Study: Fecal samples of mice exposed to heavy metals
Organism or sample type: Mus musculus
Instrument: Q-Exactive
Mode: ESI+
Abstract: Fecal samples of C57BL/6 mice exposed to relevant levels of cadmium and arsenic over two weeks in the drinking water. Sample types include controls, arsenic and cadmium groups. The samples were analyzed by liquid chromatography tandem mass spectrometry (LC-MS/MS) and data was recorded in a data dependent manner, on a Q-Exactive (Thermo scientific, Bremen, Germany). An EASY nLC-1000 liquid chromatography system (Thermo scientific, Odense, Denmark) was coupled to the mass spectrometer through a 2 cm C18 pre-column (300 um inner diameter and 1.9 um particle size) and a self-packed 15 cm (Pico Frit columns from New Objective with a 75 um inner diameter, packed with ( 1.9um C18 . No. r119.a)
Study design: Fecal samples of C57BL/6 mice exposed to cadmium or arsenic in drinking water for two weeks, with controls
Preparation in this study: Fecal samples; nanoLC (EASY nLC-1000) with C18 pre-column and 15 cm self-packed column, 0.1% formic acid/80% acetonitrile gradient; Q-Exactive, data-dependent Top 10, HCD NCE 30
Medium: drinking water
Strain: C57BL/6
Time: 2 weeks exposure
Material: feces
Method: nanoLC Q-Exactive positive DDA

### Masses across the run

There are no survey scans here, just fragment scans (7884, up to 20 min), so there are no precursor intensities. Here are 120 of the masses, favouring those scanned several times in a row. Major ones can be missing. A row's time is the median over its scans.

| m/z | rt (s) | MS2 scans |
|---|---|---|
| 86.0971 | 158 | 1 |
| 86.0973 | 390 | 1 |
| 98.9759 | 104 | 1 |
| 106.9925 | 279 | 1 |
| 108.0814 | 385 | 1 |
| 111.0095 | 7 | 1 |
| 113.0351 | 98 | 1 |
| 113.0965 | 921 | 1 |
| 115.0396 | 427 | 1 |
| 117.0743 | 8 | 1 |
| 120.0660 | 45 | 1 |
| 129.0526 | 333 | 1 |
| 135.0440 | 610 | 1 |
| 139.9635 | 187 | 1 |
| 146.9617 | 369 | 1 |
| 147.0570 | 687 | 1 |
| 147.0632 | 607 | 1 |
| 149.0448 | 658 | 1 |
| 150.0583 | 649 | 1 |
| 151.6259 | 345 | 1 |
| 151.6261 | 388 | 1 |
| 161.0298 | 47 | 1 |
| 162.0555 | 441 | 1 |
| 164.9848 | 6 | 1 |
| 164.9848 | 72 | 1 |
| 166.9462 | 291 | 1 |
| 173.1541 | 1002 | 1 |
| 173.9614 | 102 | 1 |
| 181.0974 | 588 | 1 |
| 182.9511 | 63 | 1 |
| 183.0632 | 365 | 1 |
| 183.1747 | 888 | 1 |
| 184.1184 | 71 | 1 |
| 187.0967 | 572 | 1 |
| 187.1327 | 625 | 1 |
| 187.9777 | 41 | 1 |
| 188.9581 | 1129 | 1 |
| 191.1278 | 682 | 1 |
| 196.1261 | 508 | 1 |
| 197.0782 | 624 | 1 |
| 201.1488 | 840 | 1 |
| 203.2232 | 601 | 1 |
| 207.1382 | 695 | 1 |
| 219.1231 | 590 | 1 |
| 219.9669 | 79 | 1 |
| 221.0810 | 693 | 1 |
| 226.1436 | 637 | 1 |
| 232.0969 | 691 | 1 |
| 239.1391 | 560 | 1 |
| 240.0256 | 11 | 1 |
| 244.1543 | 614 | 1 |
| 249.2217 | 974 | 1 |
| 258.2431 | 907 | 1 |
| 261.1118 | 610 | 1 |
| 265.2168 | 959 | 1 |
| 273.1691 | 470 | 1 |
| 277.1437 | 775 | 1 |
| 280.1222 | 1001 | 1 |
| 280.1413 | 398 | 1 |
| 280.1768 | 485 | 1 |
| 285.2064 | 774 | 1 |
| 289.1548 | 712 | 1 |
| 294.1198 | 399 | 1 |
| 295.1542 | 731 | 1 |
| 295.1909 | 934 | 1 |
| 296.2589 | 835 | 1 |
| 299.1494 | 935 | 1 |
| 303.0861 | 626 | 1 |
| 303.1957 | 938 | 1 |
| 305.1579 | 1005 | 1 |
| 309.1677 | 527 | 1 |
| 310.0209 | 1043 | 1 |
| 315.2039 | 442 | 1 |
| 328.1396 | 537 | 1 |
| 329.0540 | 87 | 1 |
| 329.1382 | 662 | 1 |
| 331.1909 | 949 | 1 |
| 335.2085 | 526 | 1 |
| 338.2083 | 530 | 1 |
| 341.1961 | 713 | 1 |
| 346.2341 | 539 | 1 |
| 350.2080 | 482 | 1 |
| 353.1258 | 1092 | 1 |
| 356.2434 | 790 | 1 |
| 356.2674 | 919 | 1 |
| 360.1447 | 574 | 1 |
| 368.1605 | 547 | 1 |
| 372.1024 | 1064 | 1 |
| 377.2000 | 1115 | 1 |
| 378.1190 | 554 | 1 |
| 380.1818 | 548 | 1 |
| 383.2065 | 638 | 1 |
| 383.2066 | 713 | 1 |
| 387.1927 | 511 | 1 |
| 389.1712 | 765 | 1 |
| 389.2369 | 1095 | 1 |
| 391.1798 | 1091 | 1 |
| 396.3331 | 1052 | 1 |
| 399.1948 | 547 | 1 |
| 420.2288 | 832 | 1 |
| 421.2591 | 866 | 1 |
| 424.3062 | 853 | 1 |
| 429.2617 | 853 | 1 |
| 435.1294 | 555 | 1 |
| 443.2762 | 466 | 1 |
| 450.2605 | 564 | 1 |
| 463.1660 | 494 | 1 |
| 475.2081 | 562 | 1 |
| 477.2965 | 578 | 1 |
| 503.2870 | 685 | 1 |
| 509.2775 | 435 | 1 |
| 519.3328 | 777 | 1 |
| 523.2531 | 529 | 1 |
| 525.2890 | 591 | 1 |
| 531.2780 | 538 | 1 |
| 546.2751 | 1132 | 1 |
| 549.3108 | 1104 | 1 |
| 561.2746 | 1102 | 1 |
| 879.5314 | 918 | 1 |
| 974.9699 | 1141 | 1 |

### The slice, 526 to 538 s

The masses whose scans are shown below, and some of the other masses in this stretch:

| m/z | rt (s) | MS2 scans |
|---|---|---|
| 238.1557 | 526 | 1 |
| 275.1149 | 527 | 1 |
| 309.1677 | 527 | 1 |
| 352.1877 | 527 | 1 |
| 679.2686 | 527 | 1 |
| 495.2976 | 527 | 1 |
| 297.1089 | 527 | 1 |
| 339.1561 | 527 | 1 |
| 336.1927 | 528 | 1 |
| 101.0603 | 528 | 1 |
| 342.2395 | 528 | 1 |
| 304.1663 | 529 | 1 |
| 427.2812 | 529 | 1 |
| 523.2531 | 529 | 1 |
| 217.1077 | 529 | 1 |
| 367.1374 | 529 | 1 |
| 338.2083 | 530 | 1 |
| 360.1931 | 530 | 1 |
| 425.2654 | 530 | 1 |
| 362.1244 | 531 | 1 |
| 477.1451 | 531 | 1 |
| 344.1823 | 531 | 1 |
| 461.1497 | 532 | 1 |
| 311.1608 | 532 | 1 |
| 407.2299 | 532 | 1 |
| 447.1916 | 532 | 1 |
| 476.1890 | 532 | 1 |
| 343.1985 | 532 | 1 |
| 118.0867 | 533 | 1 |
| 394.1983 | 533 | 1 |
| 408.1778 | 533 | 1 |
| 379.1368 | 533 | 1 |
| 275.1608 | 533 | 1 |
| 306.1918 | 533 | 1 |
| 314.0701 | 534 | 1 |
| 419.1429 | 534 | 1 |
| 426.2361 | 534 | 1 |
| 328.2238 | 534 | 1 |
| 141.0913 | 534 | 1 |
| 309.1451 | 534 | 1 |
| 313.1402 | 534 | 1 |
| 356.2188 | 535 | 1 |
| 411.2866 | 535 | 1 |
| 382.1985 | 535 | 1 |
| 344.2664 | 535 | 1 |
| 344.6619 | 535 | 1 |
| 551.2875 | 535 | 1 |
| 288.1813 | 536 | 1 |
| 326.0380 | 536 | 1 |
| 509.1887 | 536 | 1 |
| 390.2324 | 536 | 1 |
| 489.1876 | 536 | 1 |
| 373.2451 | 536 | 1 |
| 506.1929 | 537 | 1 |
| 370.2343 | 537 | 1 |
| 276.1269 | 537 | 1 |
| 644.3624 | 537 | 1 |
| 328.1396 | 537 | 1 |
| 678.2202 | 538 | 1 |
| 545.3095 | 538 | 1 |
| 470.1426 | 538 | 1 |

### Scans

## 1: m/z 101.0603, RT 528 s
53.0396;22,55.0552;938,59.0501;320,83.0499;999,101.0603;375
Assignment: The ion is C5H9O2+. Confidence 1.00. Class: Lactones. May be an in-source fragment.

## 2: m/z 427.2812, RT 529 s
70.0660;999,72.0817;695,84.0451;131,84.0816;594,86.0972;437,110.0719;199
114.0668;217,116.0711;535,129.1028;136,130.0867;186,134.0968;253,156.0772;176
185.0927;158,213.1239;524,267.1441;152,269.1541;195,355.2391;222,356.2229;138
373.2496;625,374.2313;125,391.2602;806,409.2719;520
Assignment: C22H39N2O6+; most likely C22H38N2O6 as [M+H]+. No structure assigned. Confidence 0.93. Class: Carboxylic acids and derivatives.

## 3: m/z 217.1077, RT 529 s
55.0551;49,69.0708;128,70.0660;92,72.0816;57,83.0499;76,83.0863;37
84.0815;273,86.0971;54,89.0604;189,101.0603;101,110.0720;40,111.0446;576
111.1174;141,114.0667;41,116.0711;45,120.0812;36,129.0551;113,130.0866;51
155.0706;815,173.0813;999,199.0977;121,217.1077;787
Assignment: Best formula C10H16O5 as [M+H]+; not identified further.

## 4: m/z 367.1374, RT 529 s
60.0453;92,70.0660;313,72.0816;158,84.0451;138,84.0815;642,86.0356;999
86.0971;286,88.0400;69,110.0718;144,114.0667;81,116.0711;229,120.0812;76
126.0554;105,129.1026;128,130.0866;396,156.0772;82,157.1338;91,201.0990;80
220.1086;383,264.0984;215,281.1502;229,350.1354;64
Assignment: Small ions: 116.0711 C5H10NO2+, 86.0971 C5H12N+, 84.0815 C5H10N+, 72.0816 C4H10N+, 70.0660 C4H8N+. Often a marker: 86.0971 (leucine or isoleucine immonium), 84.0815 (lysine or pipecolate immonium), 70.0660 (proline immonium); isomers are possible. Candidate ion formulas, none certain: C14H19N6O6+ 0.16.

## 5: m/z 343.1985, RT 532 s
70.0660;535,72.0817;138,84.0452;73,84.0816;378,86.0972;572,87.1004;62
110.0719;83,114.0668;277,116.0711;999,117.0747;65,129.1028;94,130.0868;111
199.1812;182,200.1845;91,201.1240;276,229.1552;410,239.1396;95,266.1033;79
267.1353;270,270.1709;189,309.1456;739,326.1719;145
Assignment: C15H27N4O5+; most likely C15H26N4O5 as [M+H]+. No structure assigned. Confidence 0.90.

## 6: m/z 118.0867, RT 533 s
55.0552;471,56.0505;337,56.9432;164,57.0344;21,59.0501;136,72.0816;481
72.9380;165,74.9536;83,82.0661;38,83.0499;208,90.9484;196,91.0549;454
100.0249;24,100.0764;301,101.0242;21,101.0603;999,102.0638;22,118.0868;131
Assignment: The ion is C5H12NO2+. Confidence 1.00.

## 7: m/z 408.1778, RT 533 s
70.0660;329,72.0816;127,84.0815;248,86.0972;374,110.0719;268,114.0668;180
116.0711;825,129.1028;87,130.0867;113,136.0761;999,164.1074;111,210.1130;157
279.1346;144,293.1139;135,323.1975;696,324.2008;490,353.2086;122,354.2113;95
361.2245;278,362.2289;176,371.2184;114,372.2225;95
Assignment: Losses from the precursor: C5H7NO3 to 279.1346. C19H26N3O7+; most likely C19H25N3O7 as [M+H]+. No structure assigned. Confidence 0.83. Class: Carboxylic acids and derivatives.
Chance of each structure for C19H25N3O7 [M+H]+:
- 13% Glu-Tyr-Pro, NC(CCC(=O)O)C(=O)NC(Cc1ccc(O)cc1)C(=O)N1CCCC1C(=O)O
- 7% Tyr-Glu-Pro, NC(Cc1ccc(O)cc1)C(=O)NC(CCC(=O)O)C(=O)N1CCCC1C(=O)O
- 4% CC(C(=O)O)C(NC(=O)C(N)Cc1ccc(O)cc1)C(=O)N1CCCC1C(=O)O (in silico)
- 76% none of these

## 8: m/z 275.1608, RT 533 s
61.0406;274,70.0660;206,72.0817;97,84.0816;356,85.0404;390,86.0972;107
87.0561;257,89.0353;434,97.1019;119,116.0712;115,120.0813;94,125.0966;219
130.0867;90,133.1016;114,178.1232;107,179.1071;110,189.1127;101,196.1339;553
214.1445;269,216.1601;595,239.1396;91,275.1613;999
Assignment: Ion formula probably C12H23N2O5+. Confidence 0.56.

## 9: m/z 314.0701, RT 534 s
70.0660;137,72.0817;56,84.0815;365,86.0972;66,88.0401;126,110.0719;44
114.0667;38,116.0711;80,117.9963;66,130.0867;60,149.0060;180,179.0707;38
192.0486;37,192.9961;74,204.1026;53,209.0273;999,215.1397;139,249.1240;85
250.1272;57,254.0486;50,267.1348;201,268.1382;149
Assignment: C13H16NO6S+; most likely C13H15NO6S as [M+H]+. No structure assigned. Confidence 0.81.

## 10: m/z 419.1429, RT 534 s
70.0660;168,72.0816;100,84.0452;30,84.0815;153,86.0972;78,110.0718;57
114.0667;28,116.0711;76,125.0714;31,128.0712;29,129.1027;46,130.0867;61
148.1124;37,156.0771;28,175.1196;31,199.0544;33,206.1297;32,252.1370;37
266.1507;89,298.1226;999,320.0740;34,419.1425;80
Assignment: Small ions: 116.0711 C5H10NO2+, 86.0972 C5H12N+, 84.0815 C5H10N+, 72.0816 C4H10N+, 70.0660 C4H8N+. Often a marker: 84.0815 (lysine or pipecolate immonium), 70.0660 (proline immonium); isomers are possible. Candidate ion formulas, none certain: C16H27N4O5S2+ 0.09.

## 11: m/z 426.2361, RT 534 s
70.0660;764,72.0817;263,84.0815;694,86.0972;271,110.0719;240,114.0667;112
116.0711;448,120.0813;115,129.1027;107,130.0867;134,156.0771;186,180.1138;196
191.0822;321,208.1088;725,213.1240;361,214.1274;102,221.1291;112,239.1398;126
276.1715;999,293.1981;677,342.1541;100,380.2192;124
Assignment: Ion formula probably C19H32N5O6+. This ion alone may not settle the call. Confidence 0.63.

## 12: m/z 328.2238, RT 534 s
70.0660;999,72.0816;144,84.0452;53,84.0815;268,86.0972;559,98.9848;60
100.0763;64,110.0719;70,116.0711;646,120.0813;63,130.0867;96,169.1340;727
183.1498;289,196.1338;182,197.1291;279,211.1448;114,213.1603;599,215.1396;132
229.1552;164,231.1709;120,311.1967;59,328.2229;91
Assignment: C16H30N3O4+; most likely C16H29N3O4 as [M+H]+. No structure assigned. Confidence 0.95. Class: Carboxylic acids and derivatives.
Chance of each structure for C16H29N3O4 [M+H]+:
- 14% Ile-Val-Pro, CCC(C)C(N)C(=O)NC(C(=O)N1CCCC1C(=O)O)C(C)C
- 6% Leu-Val-Pro, CC(C)CC(N)C(=O)NC(C(=O)N1CCCC1C(=O)O)C(C)C
- 6% Val-Ile-Pro, CCC(C)C(NC(=O)C(N)C(C)C)C(=O)N1CCCC1C(=O)O
- 74% none of these

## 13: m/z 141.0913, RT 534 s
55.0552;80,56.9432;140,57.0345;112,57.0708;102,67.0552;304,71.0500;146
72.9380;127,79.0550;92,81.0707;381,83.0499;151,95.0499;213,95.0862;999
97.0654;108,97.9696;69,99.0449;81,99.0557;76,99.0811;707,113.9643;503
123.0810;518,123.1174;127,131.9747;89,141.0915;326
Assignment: C8H13O2+; most likely C8H12O2 as [M+H]+. No structure assigned. Confidence 0.82.

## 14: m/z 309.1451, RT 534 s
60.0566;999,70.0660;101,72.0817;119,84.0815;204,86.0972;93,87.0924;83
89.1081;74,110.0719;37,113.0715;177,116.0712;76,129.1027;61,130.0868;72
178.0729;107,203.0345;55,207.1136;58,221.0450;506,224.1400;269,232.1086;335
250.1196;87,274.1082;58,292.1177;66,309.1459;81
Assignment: Ion formula probably C15H21N2O5+. Confidence 0.73.

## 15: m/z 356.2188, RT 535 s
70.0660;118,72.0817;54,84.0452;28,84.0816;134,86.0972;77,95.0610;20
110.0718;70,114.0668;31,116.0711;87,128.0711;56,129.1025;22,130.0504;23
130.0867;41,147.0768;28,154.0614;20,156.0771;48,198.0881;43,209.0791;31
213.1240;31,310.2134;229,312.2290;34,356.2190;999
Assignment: Ion formula probably C17H30N3O5+. Confidence 0.61.

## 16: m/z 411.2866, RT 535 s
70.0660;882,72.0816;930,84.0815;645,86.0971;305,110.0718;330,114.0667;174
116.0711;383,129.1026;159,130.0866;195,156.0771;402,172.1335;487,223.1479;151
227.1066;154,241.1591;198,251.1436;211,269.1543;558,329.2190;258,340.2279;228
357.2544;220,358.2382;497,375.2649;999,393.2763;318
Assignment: Losses from the precursor: H2O to 393.2763, 3 H2O to 357.2544. C22H39N2O5+; most likely C22H38N2O5 as [M+H]+. No structure assigned. Confidence 0.80.

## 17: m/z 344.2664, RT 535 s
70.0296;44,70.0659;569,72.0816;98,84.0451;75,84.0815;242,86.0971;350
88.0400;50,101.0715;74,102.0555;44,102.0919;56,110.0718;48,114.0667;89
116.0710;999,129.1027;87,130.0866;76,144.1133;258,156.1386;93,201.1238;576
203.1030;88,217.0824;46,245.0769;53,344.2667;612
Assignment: Small ions: 144.1133 C6H14N3O+, 116.0710 C5H10NO2+, 86.0971 C5H12N+, 84.0815 C5H10N+, 70.0659 C4H8N+. Often a marker: 86.0971 (leucine or isoleucine immonium), 84.0815 (lysine or pipecolate immonium), 70.0659 (proline immonium); isomers are possible. Candidate ion formulas, none certain: C16H34N5O3+ 0.18.

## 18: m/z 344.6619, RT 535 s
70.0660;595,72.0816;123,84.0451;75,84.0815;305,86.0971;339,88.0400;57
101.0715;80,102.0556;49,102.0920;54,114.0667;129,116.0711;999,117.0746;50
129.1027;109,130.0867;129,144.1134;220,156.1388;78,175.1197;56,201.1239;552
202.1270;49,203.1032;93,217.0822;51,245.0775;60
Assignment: Small ions: 144.1134 C6H14N3O+, 116.0711 C5H10NO2+, 86.0971 C5H12N+, 84.0815 C5H10N+, 70.0660 C4H8N+. Often a marker: 86.0971 (leucine or isoleucine immonium), 84.0815 (lysine or pipecolate immonium), 70.0660 (proline immonium); isomers are possible.

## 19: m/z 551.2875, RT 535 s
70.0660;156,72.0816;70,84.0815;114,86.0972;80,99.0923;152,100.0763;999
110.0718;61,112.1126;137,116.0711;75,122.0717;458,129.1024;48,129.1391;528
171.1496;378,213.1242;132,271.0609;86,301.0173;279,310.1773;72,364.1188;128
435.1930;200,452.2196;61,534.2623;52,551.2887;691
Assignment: Small ions: 129.1391 C7H17N2+, 122.0717 C6H8N3+, 100.0763 C5H10NO+, 99.0923 C5H11N2+, 70.0660 C4H8N+. Often a marker: 70.0660 (proline immonium); isomers are possible. Candidate ion formulas, none certain: C30H39N4O6+ 0.64. If right, neutral C30H38N4O6, [M+H]+.

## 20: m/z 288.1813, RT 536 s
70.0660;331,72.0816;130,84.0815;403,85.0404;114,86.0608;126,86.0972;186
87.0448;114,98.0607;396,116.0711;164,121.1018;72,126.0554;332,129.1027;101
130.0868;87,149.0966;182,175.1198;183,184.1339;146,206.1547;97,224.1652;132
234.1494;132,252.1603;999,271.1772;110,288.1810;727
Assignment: Losses from the precursor: 2 H2O to 252.1603, 3 H2O to 234.1494, CH2O2 + H2O to 224.1652. C14H26NO5+; most likely C14H25NO5 as [M+H]+. No structure assigned. Confidence 0.87.

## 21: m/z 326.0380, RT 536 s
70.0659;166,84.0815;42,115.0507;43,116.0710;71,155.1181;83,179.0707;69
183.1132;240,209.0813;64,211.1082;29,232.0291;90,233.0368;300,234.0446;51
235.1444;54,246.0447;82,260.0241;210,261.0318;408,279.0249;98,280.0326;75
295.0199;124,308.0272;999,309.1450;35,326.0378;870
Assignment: Losses from the precursor: H2O to 308.0272. Tentatively Urothion, CSc1c(C(O)CO)sc2nc3nc(N)[nH]c(=O)c3nc12 (C11H11N5O3S2, [M+H]+). Confidence 0.58. Class: Pteridines and derivatives.
Chance of each structure for C11H11N5O3S2 [M+H]+:
- 58% Urothion, CSc1c(C(O)CO)sc2nc3nc(N)[nH]c(=O)c3nc12
- 42% none of these

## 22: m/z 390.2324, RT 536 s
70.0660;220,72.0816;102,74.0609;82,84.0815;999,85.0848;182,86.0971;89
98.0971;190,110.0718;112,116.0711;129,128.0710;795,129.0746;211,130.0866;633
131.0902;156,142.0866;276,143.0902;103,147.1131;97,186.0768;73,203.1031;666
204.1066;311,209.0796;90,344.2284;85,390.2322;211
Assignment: C18H33N2O7+; most likely C18H32N2O7 as [M+H]+. No structure assigned. Confidence 0.84. Class: Carboxylic acids and derivatives. What was isolated is the M+1 isotope of that ion.

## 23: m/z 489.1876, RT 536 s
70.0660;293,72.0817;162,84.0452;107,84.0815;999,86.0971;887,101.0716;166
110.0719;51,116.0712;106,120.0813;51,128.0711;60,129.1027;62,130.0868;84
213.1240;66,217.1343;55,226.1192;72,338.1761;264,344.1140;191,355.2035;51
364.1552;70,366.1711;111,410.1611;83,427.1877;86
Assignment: Small ions: 101.0716 C4H9N2O+, 86.0971 C5H12N+, 84.0815 C5H10N+, 72.0817 C4H10N+, 70.0660 C4H8N+. Often a marker: 86.0971 (leucine or isoleucine immonium), 84.0815 (lysine or pipecolate immonium), 70.0660 (proline immonium); isomers are possible. Candidate ion formulas, none certain: C24H29N2O9+ 0.37.

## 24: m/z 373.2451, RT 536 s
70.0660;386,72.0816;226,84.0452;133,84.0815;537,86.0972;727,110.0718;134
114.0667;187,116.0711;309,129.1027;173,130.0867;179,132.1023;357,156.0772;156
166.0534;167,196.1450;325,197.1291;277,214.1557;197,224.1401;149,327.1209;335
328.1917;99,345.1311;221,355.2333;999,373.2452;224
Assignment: The ion is C17H33N4O5+. Confidence 1.00.

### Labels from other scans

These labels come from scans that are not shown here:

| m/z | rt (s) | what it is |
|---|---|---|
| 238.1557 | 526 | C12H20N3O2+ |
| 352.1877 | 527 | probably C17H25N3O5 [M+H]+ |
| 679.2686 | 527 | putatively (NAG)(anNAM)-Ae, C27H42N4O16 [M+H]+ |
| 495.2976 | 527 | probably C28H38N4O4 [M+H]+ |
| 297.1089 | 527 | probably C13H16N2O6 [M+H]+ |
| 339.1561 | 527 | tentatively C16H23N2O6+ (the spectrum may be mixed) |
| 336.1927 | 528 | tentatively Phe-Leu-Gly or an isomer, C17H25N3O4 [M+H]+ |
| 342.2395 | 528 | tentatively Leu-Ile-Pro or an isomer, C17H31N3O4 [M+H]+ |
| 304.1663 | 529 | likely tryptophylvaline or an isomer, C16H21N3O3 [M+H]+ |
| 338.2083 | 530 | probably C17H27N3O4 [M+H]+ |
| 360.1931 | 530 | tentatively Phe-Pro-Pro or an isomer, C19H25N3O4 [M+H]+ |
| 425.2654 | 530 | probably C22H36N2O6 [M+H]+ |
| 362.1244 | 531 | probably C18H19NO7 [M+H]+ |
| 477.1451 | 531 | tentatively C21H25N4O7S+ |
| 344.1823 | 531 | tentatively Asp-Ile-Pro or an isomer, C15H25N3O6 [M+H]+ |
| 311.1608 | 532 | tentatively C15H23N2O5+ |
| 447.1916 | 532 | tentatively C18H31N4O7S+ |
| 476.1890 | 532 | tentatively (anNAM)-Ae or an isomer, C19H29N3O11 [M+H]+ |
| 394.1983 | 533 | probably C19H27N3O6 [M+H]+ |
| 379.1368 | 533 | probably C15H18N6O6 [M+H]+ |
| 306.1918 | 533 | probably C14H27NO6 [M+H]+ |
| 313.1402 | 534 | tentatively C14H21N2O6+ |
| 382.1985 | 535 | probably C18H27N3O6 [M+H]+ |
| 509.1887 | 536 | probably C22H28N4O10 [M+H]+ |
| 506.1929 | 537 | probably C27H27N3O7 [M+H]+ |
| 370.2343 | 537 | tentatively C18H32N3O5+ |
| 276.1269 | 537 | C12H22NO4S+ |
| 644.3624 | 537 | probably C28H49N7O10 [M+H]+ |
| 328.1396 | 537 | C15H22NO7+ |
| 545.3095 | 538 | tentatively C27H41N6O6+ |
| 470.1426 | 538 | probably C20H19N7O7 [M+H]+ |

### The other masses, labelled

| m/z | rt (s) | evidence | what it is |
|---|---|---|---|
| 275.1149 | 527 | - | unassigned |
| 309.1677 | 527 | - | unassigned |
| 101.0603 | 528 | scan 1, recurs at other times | C5H9O2+ (perhaps background, or a peak's tail) |
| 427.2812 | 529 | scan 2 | probably C22H38N2O6 [M+H]+ |
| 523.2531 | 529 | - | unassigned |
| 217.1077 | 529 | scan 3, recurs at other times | probably C10H16O5 [M+H]+ (perhaps background, or a peak's tail) |
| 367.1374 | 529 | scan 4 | unassigned |
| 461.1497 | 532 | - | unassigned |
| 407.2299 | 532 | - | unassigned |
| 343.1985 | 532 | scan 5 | probably C15H26N4O5 [M+H]+ |
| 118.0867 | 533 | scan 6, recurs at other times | C5H12NO2+ (perhaps background, or a peak's tail) |
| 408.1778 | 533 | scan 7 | probably C19H25N3O7 [M+H]+ |
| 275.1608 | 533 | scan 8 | tentatively C12H23N2O5+ |
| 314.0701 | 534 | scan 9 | probably C13H15NO6S [M+H]+ |
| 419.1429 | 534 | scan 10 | unassigned |
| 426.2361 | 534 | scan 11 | tentatively C19H32N5O6+ |
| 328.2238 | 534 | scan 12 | probably C16H29N3O4 [M+H]+ |
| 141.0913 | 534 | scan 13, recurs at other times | probably C8H12O2 [M+H]+ (perhaps background, or a peak's tail) |
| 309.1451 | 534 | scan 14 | tentatively C15H21N2O5+ |
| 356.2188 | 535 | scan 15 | tentatively C17H30N3O5+ |
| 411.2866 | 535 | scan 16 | probably C22H38N2O5 [M+H]+ |
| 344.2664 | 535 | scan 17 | unassigned |
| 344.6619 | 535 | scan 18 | unassigned |
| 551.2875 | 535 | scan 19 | unassigned |
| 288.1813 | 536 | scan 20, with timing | probably [M+H-H2O]+ of the molecule that gives 306.1918 (C14H27NO6) |
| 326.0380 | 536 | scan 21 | tentatively Urothion, C11H11N5O3S2 [M+H]+ |
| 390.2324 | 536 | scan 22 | perhaps an isotope peak of C18H33N2O7+ |
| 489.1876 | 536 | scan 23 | unassigned |
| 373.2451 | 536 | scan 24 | C17H33N4O5+ |
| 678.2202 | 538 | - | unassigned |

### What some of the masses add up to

- At 533 s, 2 masses probably come from one molecule, C14H27NO6: 306.1918 [M+H]+ and 288.1813 [M+H-H2O]+.